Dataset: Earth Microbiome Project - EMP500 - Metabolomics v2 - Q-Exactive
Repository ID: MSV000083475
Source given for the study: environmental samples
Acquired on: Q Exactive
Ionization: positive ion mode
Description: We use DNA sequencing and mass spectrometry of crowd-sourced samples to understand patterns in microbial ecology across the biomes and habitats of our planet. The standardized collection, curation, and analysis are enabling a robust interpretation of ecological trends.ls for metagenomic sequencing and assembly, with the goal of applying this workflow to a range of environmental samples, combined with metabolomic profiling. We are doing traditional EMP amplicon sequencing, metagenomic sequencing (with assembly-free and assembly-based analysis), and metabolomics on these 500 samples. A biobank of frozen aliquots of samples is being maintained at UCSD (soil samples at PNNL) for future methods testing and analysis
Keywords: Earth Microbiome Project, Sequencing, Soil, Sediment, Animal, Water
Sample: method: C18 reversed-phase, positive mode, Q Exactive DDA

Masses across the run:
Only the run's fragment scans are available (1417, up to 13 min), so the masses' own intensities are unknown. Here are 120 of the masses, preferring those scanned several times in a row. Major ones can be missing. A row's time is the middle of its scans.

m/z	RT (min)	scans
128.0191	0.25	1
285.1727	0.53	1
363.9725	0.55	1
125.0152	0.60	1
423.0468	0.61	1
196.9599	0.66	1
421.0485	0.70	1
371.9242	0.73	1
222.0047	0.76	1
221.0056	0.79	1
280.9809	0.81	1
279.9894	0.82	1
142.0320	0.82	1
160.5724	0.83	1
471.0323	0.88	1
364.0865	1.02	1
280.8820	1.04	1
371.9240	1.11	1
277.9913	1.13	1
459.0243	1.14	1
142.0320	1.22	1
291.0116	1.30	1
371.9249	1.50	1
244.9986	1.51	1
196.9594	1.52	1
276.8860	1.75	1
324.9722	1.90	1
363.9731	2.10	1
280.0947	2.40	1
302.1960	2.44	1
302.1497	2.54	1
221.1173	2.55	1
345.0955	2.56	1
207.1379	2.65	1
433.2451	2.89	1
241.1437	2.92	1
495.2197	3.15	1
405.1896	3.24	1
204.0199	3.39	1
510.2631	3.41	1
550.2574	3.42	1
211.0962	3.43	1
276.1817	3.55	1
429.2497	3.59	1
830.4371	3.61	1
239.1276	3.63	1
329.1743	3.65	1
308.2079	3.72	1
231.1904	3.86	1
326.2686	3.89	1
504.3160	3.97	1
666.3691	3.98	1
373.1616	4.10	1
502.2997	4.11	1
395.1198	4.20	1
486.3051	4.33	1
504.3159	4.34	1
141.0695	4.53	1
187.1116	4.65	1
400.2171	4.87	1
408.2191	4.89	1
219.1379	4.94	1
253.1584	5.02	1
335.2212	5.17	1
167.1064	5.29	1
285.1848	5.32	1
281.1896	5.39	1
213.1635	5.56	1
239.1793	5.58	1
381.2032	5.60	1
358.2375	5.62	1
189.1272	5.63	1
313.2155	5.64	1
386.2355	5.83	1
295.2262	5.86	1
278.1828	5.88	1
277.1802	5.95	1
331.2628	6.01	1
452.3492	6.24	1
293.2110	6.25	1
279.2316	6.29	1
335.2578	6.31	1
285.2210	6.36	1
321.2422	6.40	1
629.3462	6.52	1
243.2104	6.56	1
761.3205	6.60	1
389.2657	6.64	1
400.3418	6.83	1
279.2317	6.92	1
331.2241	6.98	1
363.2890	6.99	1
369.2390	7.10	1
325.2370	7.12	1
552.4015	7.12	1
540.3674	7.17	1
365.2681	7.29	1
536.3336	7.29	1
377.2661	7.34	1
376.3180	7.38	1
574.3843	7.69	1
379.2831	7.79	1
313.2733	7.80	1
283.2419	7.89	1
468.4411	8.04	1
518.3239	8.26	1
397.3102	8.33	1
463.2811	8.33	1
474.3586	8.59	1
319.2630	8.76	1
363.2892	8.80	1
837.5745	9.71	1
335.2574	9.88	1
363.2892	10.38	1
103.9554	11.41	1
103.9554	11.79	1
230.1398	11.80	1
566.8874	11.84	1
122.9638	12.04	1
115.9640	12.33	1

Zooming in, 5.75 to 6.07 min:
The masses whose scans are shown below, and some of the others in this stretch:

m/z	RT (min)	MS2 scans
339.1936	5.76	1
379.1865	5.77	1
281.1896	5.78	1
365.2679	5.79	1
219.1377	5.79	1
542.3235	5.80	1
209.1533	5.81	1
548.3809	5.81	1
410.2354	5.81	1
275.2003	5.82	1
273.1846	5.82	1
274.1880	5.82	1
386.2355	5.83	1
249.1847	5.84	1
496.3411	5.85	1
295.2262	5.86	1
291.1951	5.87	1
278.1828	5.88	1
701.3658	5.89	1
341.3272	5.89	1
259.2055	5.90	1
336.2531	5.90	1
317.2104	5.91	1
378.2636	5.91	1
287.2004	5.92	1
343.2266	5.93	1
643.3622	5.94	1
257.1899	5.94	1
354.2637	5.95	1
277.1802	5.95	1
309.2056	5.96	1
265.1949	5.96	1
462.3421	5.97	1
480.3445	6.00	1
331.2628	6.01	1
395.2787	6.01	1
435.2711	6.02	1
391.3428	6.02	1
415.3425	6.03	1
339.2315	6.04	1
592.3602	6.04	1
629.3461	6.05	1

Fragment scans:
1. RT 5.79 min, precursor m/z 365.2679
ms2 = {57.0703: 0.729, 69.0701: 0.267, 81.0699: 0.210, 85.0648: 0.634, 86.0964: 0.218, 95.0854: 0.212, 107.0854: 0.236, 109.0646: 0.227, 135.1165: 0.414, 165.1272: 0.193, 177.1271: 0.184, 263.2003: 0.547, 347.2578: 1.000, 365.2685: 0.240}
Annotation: Formula only (level 4): ion C22H37O4+; adduct uncertain.
Assigned peaks:
  57.0703 C4H9+
  69.0701 C5H9+
  81.0699 C6H9+
  85.0648 C5H9O+
  95.0854 C7H11+
  107.0854 C8H11+
  109.0646 C7H9O+
  135.1165 C10H15+
  165.1272 C11H17O+
  177.1271 C12H17O+
  263.2003 C17H27O2+
  347.2578 C22H35O3+ (loss of H2O)
  365.2685 C22H37O4+ (precursor)

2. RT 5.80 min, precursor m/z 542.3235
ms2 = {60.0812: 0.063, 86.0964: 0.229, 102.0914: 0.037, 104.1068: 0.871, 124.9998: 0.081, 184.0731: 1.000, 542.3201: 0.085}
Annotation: Level 3: LPC 20:5 | C28H48NO7P | [M+H]+. Double-bond position and branching are not determined.
Assigned peaks:
  60.0812 C3H10N+
  86.0964 C5H12N+
  104.1068 C5H14NO+
  124.9998 C2H6O4P+
  184.0731 C5H15NO4P+
  542.3201 C28H49NO7P+ (precursor)

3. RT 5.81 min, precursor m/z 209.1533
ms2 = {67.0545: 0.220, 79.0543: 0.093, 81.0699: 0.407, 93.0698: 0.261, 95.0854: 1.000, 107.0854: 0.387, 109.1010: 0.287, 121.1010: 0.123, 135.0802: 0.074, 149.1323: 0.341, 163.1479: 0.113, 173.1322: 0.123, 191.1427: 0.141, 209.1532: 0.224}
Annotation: The ion is C13H21O2+.
Assigned peaks:
  67.0545 C5H7+
  79.0543 C6H7+
  81.0699 C6H9+
  93.0698 C7H9+
  95.0854 C7H11+
  107.0854 C8H11+
  109.1010 C8H13+
  121.1010 C9H13+ (loss of C4H8O2)
  135.0802 C9H11O+ (loss of C4H10O)
  149.1323 C11H17+ (loss of C2H4O2)
  163.1479 C12H19+ (loss of CH2O2)
  173.1322 C13H17+ (loss of 2 H2O)
  191.1427 C13H19O+ (loss of H2O)
  209.1532 C13H21O2+ (precursor)

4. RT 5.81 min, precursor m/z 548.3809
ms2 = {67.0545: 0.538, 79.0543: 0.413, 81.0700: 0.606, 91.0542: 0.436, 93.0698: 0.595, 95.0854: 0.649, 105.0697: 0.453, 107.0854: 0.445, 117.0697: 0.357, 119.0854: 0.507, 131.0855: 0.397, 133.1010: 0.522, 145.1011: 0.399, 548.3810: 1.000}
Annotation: Low-mass fragments fit 145.1011 C11H13+, 133.1010 C10H13+, 131.0855 C10H11+, 119.0854 C9H11+, 117.0697 C9H9+, 107.0854 C8H11+, 105.0697 C8H9+, 95.0854 C7H11+, 93.0698 C7H9+, 91.0542 C7H7+, 81.0700 C6H9+, 79.0543 C6H7+, 67.0545 C5H7+.

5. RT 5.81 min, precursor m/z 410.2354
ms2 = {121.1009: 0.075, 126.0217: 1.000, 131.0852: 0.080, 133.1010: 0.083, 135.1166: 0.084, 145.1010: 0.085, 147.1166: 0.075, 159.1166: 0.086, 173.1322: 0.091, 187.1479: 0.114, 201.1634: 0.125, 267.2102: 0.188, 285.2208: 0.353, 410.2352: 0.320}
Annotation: FA 20:5 amide of taurine, C22H35NO4S, [M+H]+ (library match). Class: N-acyl amide.
Assigned peaks:
  121.1009 C9H13+
  126.0217 C2H8NO3S+
  131.0852 C10H11+
  133.1010 C10H13+
  135.1166 C10H15+
  145.1010 C11H13+
  147.1166 C11H15+
  159.1166 C12H15+
  173.1322 C13H17+
  187.1479 C14H19+
  201.1634 C15H21+
  267.2102 C20H27+
  285.2208 C20H29O+
  410.2352 C22H36NO4S+ (precursor)

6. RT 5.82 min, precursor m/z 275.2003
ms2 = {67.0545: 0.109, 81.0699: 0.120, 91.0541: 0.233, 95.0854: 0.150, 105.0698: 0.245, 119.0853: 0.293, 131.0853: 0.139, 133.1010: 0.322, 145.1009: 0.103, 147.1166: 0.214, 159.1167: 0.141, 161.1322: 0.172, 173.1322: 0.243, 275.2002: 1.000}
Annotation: The ion is C18H27O2+. Likely class: Fatty Acyls.
Assigned peaks:
  67.0545 C5H7+
  81.0699 C6H9+
  91.0541 C7H7+
  95.0854 C7H11+
  105.0698 C8H9+
  119.0853 C9H11+
  131.0853 C10H11+
  133.1010 C10H13+
  145.1009 C11H13+
  147.1166 C11H15+
  159.1167 C12H15+
  161.1322 C12H17+
  173.1322 C13H17+
  275.2002 C18H27O2+ (precursor)

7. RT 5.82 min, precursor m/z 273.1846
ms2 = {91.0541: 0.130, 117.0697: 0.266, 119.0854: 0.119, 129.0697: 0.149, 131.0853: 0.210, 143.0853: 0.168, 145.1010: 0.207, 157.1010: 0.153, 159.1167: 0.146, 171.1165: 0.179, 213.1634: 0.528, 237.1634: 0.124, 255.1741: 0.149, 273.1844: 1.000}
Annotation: The ion is C18H25O2+.
Assigned peaks:
  91.0541 C7H7+
  117.0697 C9H9+
  119.0854 C9H11+
  129.0697 C10H9+
  131.0853 C10H11+
  143.0853 C11H11+
  145.1010 C11H13+
  157.1010 C12H13+
  159.1167 C12H15+
  171.1165 C13H15+
  213.1634 C16H21+ (loss of C2H4O2)
  237.1634 C18H21+ (loss of 2 H2O)
  255.1741 C18H23O+ (loss of H2O)
  273.1844 C18H25O2+ (precursor)

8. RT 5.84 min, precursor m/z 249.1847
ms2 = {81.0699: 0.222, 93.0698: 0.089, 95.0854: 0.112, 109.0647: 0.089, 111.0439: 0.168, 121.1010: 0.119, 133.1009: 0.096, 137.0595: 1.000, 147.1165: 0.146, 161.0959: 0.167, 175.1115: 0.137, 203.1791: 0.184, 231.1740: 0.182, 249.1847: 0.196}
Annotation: The ion is C16H25O2+.
Assigned peaks:
  81.0699 C6H9+
  93.0698 C7H9+
  95.0854 C7H11+
  109.0647 C7H9O+
  111.0439 C6H7O2+
  121.1010 C9H13+
  133.1009 C10H13+
  137.0595 C8H9O2+
  147.1165 C11H15+
  161.0959 C11H13O+ (loss of C5H12O)
  175.1115 C12H15O+ (loss of C4H10O)
  203.1791 C15H23+ (loss of CH2O2)
  231.1740 C16H23O+ (loss of H2O)
  249.1847 C16H25O2+ (precursor)

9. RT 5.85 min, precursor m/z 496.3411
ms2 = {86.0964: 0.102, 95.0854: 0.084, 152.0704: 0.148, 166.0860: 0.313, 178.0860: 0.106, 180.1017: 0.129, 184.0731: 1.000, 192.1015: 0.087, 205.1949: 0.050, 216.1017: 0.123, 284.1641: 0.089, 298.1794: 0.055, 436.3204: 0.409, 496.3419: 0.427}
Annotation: lysophosphatidylcholine; LPC 16:0; C24H50NO7P; [M+H]+.
Assigned peaks:
  86.0964 C5H12N+
  95.0854 C7H11+
  152.0704 C8H10NO2+
  166.0860 C9H12NO2+
  178.0860 C10H12NO2+
  180.1017 C10H14NO2+
  184.0731 C5H15NO4P+
  192.1015 C11H14NO2+
  205.1949 C15H25+
  216.1017 C13H14NO2+
  496.3419 C24H51NO7P+ (precursor)

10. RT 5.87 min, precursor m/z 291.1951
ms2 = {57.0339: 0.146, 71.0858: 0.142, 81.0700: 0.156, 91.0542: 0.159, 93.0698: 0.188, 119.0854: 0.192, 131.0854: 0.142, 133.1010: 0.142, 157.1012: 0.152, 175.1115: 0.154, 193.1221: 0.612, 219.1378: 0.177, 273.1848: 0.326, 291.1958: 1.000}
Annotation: The ion is C18H27O3+.
Assigned peaks:
  57.0339 C3H5O+
  71.0858 C5H11+
  81.0700 C6H9+
  91.0542 C7H7+
  93.0698 C7H9+
  119.0854 C9H11+
  131.0854 C10H11+
  133.1010 C10H13+
  157.1012 C12H13+
  175.1115 C12H15O+
  193.1221 C12H17O2+ (loss of C6H10O)
  219.1378 C14H19O2+ (loss of C4H8O)
  273.1848 C18H25O2+ (loss of H2O)
  291.1958 C18H27O3+ (precursor)

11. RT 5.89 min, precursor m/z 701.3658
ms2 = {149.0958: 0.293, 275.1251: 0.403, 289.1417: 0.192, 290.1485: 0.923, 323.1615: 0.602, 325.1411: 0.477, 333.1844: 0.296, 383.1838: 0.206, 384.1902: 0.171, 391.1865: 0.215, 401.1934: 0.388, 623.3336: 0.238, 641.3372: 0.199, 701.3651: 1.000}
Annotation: Low-mass fragments fit 149.0958 C10H13O+. Formula candidates: C40H54NaO9+, score 0.34.

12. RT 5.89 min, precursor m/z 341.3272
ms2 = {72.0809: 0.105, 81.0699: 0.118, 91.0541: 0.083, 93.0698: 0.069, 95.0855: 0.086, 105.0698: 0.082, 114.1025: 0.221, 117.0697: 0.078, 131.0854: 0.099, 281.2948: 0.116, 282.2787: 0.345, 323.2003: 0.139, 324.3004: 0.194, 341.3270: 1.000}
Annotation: [M+H]+ of C19H40N4O; a weak lead is N-[4-(diaminomethylideneamino)butyl]tetradecanamide, CCCCCCCCCCCCCC(=O)NCCCCN=C(N)N or something close to it.
Assigned peaks:
  72.0809 C4H10N+
  81.0699 C6H9+
  91.0541 C7H7+
  93.0698 C7H9+
  95.0855 C7H11+
  105.0698 C8H9+
  114.1025 C5H12N3+
  117.0697 C9H9+
  131.0854 C10H11+
  281.2948 C18H37N2+ (loss of CH4N2O)
  282.2787 C18H36NO+ (loss of CH5N3)
  324.3004 C19H38N3O+ (loss of NH3)
  341.3270 C19H41N4O+ (precursor)
Ranked candidates for C19H40N4O [M+H]+:
  34% N-[4-(diaminomethylideneamino)butyl]tetradecanamide, CCCCCCCCCCCCCC(=O)NCCCCN=C(N)N
  66% other

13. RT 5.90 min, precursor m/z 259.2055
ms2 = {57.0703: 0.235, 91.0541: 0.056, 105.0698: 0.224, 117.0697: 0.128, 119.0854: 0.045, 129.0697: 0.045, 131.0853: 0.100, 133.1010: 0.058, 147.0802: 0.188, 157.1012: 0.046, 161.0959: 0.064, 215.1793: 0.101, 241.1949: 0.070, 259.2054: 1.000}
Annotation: The ion is C18H27O+.
Assigned peaks:
  57.0703 C4H9+
  91.0541 C7H7+
  105.0698 C8H9+
  117.0697 C9H9+
  119.0854 C9H11+
  129.0697 C10H9+
  131.0853 C10H11+
  133.1010 C10H13+
  147.0802 C10H11O+
  157.1012 C12H13+
  161.0959 C11H13O+ (loss of C7H14)
  215.1793 C16H23+ (loss of C2H4O)
  241.1949 C18H25+ (loss of H2O)
  259.2054 C18H27O+ (precursor)

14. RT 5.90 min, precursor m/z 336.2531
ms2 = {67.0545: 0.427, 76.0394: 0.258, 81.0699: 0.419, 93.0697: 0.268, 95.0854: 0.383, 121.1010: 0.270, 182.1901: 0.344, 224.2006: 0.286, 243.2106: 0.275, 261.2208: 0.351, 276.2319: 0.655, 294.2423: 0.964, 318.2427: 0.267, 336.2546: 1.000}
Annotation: The ion is C20H34NO3+. Another ion of the same compound would help confirm this.
Assigned peaks:
  67.0545 C5H7+
  76.0394 C2H6NO2+
  81.0699 C6H9+
  93.0697 C7H9+
  95.0854 C7H11+
  121.1010 C9H13+
  182.1901 C12H24N+
  224.2006 C14H26NO+
  243.2106 C18H27+ (loss of C2H7NO3)
  261.2208 C18H29O+ (loss of C2H5NO2)
  276.2319 C18H30NO+ (loss of C2H4O2)
  294.2423 C18H32NO2+ (loss of C2H2O)
  318.2427 C20H32NO2+ (loss of H2O)
  336.2546 C20H34NO3+ (precursor)

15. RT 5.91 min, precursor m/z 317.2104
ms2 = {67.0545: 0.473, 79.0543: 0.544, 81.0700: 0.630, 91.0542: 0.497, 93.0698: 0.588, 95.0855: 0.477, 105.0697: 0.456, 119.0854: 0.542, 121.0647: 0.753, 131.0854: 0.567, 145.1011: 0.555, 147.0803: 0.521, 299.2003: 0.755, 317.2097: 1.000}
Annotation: The ion is C20H29O3+.
Assigned peaks:
  67.0545 C5H7+
  79.0543 C6H7+
  81.0700 C6H9+
  91.0542 C7H7+
  93.0698 C7H9+
  95.0855 C7H11+
  105.0697 C8H9+
  119.0854 C9H11+
  121.0647 C8H9O+
  131.0854 C10H11+
  145.1011 C11H13+
  147.0803 C10H11O+
  299.2003 C20H27O2+ (loss of H2O)
  317.2097 C20H29O3+ (precursor)

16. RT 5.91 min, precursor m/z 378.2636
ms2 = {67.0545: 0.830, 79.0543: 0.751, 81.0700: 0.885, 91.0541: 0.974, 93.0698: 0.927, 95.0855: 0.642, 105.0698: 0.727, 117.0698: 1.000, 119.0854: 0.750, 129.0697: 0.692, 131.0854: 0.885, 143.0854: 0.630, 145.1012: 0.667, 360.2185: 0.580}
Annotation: The ion is C22H36NO4+.
Assigned peaks:
  67.0545 C5H7+
  79.0543 C6H7+
  81.0700 C6H9+
  91.0541 C7H7+
  93.0698 C7H9+
  95.0855 C7H11+
  105.0698 C8H9+
  117.0698 C9H9+
  119.0854 C9H11+
  129.0697 C10H9+
  131.0854 C10H11+
  143.0854 C11H11+
  145.1012 C11H13+

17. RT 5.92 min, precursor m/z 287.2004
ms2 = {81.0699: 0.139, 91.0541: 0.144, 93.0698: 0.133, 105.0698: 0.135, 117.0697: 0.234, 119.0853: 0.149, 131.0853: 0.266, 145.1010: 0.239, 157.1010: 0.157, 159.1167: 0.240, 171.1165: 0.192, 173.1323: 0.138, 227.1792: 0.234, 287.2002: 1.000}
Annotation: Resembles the [M+H-H2O]+ spectrum of FA 20:5;O (m/z 301.2162); the precursor differs by -CH2. (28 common, 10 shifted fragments) That gives C19H27O2+. The formula is firmer than the structure.
Assigned peaks:
  81.0699 C6H9+
  91.0541 C7H7+
  93.0698 C7H9+
  105.0698 C8H9+
  117.0697 C9H9+
  119.0853 C9H11+
  131.0853 C10H11+
  145.1010 C11H13+
  157.1010 C12H13+
  159.1167 C12H15+
  171.1165 C13H15+
  173.1323 C13H17+
  227.1792 C17H23+ (loss of C2H4O2)
  287.2002 C19H27O2+ (precursor)

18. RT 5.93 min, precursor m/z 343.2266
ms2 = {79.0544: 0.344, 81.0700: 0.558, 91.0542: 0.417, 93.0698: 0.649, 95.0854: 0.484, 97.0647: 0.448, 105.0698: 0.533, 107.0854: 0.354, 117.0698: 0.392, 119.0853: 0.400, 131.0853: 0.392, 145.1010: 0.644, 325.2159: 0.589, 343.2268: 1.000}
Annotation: The ion is C22H31O3+.
Assigned peaks:
  79.0544 C6H7+
  81.0700 C6H9+
  91.0542 C7H7+
  93.0698 C7H9+
  95.0854 C7H11+
  97.0647 C6H9O+
  105.0698 C8H9+
  107.0854 C8H11+
  117.0698 C9H9+
  119.0853 C9H11+
  131.0853 C10H11+
  145.1010 C11H13+
  325.2159 C22H29O2+ (loss of H2O)
  343.2268 C22H31O3+ (precursor)

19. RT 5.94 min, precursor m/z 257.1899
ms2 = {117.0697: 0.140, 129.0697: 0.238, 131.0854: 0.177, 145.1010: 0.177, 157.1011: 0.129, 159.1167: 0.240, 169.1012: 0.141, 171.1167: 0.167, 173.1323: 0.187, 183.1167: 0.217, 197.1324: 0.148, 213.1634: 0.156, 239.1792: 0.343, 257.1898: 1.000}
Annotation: The ion is C18H25O+.
Assigned peaks:
  117.0697 C9H9+
  129.0697 C10H9+
  131.0854 C10H11+
  145.1010 C11H13+
  157.1011 C12H13+
  159.1167 C12H15+ (loss of C6H10O)
  169.1012 C13H13+ (loss of C5H12O)
  171.1167 C13H15+ (loss of C5H10O)
  173.1323 C13H17+ (loss of C5H8O)
  183.1167 C14H15+ (loss of C4H10O)
  197.1324 C15H17+ (loss of C3H8O)
  213.1634 C16H21+ (loss of C2H4O)
  239.1792 C18H23+ (loss of H2O)
  257.1898 C18H25O+ (precursor)

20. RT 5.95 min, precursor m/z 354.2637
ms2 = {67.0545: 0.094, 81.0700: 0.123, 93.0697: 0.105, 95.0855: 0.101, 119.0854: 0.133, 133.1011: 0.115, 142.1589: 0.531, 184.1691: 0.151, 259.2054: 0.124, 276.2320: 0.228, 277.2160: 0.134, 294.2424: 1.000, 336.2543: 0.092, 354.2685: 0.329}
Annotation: The ion is C20H36NO4+.
Assigned peaks:
  67.0545 C5H7+
  81.0700 C6H9+
  93.0697 C7H9+
  95.0855 C7H11+
  119.0854 C9H11+
  133.1011 C10H13+
  142.1589 C9H20N+
  184.1691 C11H22NO+
  259.2054 C18H27O+
  276.2320 C18H30NO+ (loss of C2H6O3)
  277.2160 C18H29O2+ (loss of C2H7NO2)
  294.2424 C18H32NO2+ (loss of C2H4O2)

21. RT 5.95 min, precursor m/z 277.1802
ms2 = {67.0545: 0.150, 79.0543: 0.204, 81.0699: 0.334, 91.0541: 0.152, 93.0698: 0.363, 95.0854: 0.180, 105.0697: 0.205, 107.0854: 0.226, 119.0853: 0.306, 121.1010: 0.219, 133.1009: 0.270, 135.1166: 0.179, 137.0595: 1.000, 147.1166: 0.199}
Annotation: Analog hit: FA 18:4;O | [M+H-H2O]+ | delta +1.9793 | +O -CH2. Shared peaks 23, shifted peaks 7. Ion formula C17H25O3+. The link is tentative.
Assigned peaks:
  67.0545 C5H7+
  79.0543 C6H7+
  81.0699 C6H9+
  91.0541 C7H7+
  93.0698 C7H9+
  95.0854 C7H11+
  105.0697 C8H9+
  107.0854 C8H11+
  119.0853 C9H11+
  121.1010 C9H13+
  133.1009 C10H13+
  135.1166 C10H15+
  137.0595 C8H9O2+
  147.1166 C11H15+

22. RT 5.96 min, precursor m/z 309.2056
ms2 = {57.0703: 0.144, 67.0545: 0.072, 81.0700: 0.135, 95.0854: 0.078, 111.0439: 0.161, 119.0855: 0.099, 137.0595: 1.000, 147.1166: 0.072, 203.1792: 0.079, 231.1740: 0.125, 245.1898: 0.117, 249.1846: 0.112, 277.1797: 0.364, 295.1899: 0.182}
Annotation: The ion is C18H29O4+.
Assigned peaks:
  57.0703 C4H9+
  67.0545 C5H7+
  81.0700 C6H9+
  95.0854 C7H11+
  111.0439 C6H7O2+
  119.0855 C9H11+
  137.0595 C8H9O2+
  147.1166 C11H15+
  203.1792 C15H23+
  231.1740 C16H23O+ (loss of C2H6O3)
  245.1898 C17H25O+ (loss of CH2O2 + H2O)
  249.1846 C16H25O2+ (loss of C2H4O2)
  277.1797 C17H25O3+ (loss of CH4O)
  295.1899 C17H27O4+ (loss of CH2)

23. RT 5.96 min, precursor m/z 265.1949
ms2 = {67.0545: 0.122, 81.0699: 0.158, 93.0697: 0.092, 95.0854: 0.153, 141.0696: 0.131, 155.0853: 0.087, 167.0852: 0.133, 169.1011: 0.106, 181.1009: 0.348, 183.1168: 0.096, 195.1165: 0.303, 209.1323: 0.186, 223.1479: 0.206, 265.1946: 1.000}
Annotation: The ion is C20H25+.
Assigned peaks:
  67.0545 C5H7+
  81.0699 C6H9+
  93.0697 C7H9+
  95.0854 C7H11+
  141.0696 C11H9+
  155.0853 C12H11+
  167.0852 C13H11+ (loss of C7H14)
  169.1011 C13H13+ (loss of C7H12)
  181.1009 C14H13+ (loss of C6H12)
  183.1168 C14H15+ (loss of C6H10)
  195.1165 C15H15+ (loss of C5H10)
  209.1323 C16H17+ (loss of C4H8)
  223.1479 C17H19+ (loss of C3H6)
  265.1946 C20H25+ (precursor)

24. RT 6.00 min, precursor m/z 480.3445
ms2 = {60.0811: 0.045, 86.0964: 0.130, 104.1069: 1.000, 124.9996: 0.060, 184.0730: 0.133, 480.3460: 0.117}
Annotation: The ion is C24H51NO6P+. Likely class: Glycerophospholipids.
Assigned peaks:
  60.0811 C3H10N+
  86.0964 C5H12N+
  104.1069 C5H14NO+
  124.9996 C2H6O4P+
  184.0730 C5H15NO4P+
  480.3460 C24H51NO6P+ (precursor)

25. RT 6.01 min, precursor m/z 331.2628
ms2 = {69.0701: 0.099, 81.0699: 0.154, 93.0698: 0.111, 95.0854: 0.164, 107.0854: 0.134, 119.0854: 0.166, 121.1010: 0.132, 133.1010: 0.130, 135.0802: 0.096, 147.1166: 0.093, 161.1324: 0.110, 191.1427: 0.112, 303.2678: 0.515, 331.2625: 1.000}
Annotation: The ion is C22H35O2+.
Assigned peaks:
  69.0701 C5H9+
  81.0699 C6H9+
  93.0698 C7H9+
  95.0854 C7H11+
  107.0854 C8H11+
  119.0854 C9H11+
  121.1010 C9H13+
  133.1010 C10H13+
  135.0802 C9H11O+
  147.1166 C11H15+
  161.1324 C12H17+
  191.1427 C13H19O+
  303.2678 C21H35O+ (loss of CO)
  331.2625 C22H35O2+ (precursor)

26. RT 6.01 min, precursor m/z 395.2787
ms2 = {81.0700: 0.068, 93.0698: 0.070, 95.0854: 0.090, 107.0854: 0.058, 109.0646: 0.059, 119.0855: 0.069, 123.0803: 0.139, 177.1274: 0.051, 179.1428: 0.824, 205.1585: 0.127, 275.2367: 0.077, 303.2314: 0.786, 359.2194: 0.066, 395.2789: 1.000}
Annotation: Likely formula C23H38O5 ([M+H]+, ion C23H39O5+).
Assigned peaks:
  81.0700 C6H9+
  93.0698 C7H9+
  95.0854 C7H11+
  107.0854 C8H11+
  109.0646 C7H9O+
  119.0855 C9H11+
  123.0803 C8H11O+
  177.1274 C12H17O+
  179.1428 C12H19O+
  205.1585 C14H21O+
  275.2367 C19H31O+
  303.2314 C20H31O2+ (loss of C3H8O3)
  395.2789 C23H39O5+ (precursor)
Ranked candidates for C23H38O5 [M+H]+:
  12% CCCCCc1oc(C=CCCCCCCC(=O)OCC(O)CO)c(C)c1C (in silico)
  88% other

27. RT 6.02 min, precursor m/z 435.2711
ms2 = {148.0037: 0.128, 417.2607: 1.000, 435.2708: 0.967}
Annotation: Precursor loses H2O to 417.2607.

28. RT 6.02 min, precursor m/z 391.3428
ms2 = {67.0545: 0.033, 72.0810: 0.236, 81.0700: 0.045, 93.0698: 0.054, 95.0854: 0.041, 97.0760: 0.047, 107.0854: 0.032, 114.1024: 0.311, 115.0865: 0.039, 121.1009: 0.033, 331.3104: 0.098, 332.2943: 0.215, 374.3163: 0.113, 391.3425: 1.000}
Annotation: Tentative composition C23H43N4O+.
Assigned peaks:
  67.0545 C5H7+
  72.0810 C4H10N+
  81.0700 C6H9+
  93.0698 C7H9+
  95.0854 C7H11+
  97.0760 C5H9N2+
  107.0854 C8H11+
  114.1024 C5H12N3+
  115.0865 C5H11N2O+
  121.1009 C9H13+
  331.3104 C22H39N2+ (loss of CH4N2O)
  332.2943 C22H38NO+ (loss of CH5N3)
  374.3163 C23H40N3O+ (loss of NH3)
  391.3425 C23H43N4O+ (precursor)

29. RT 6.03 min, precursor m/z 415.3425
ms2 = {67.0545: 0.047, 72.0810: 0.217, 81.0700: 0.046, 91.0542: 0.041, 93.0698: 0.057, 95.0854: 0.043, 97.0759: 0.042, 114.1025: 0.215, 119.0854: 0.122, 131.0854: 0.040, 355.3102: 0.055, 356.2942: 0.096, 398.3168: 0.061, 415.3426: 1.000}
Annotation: Likely formula C25H42N4O ([M+H]+, ion C25H43N4O+).
Assigned peaks:
  67.0545 C5H7+
  72.0810 C4H10N+
  81.0700 C6H9+
  91.0542 C7H7+
  93.0698 C7H9+
  95.0854 C7H11+
  97.0759 C5H9N2+
  114.1025 C5H12N3+
  119.0854 C9H11+
  131.0854 C10H11+
  355.3102 C24H39N2+ (loss of CH4N2O)
  356.2942 C24H38NO+ (loss of CH5N3)
  398.3168 C25H40N3O+ (loss of NH3)
  415.3426 C25H43N4O+ (precursor)

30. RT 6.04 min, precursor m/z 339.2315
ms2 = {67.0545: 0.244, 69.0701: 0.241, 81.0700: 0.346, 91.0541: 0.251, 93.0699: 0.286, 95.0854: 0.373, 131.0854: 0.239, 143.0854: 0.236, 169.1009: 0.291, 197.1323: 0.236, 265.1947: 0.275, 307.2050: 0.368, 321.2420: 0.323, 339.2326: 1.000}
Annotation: The ion is C23H31O2+. Another ion of the same compound would help confirm this.
Assigned peaks:
  67.0545 C5H7+
  69.0701 C5H9+
  81.0700 C6H9+
  91.0541 C7H7+
  93.0699 C7H9+
  95.0854 C7H11+
  131.0854 C10H11+
  143.0854 C11H11+
  169.1009 C13H13+
  197.1323 C15H17+
  265.1947 C20H25+ (loss of C3H6O2)
  307.2050 C22H27O+ (loss of CH4O)
  339.2326 C23H31O2+ (precursor)

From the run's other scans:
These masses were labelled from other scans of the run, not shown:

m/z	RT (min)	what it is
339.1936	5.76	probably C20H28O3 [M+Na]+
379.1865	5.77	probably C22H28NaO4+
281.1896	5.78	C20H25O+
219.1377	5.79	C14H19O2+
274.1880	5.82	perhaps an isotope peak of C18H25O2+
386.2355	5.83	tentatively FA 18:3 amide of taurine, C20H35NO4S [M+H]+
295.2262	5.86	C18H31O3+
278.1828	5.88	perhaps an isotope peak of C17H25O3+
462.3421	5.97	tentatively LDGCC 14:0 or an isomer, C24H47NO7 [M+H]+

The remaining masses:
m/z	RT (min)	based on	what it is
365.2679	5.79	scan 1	C22H37O4+
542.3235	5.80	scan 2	LPC 20:5, C28H48NO7P [M+H]+
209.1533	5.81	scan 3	C13H21O2+
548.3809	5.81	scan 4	not assigned
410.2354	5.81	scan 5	putatively FA 20:5 amide of taurine, C22H35NO4S [M+H]+
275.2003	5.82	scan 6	C18H27O2+
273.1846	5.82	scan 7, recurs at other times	C18H25O2+ (perhaps background, or a peak's tail)
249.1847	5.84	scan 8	C16H25O2+
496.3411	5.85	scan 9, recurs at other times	LPC 16:0, C24H50NO7P [M+H]+ (perhaps background, or a peak's tail)
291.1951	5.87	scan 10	C18H27O3+
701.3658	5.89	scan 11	not assigned
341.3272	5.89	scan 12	tentatively N-[4-(diaminomethylideneamino)butyl]tetradecanamide or an isomer, C19H40N4O [M+H]+
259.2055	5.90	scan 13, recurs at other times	C18H27O+ (perhaps background, or a peak's tail)
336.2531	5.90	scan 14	probably C20H34NO3+
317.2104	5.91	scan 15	C20H29O3+
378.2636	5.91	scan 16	C22H36NO4+
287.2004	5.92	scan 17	C19H27O2+
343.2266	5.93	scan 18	C22H31O3+
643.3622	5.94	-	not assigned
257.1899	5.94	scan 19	C18H25O+
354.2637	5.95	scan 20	C20H36NO4+
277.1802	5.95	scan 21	C17H25O3+
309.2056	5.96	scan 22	C18H29O4+
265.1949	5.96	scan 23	C20H25+
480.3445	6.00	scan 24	C24H51NO6P+
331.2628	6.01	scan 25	C22H35O2+
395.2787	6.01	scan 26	probably C23H38O5 [M+H]+
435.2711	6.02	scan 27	not assigned
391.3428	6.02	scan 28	tentatively C23H43N4O+
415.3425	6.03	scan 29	probably C25H42N4O [M+H]+
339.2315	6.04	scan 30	probably C23H31O2+
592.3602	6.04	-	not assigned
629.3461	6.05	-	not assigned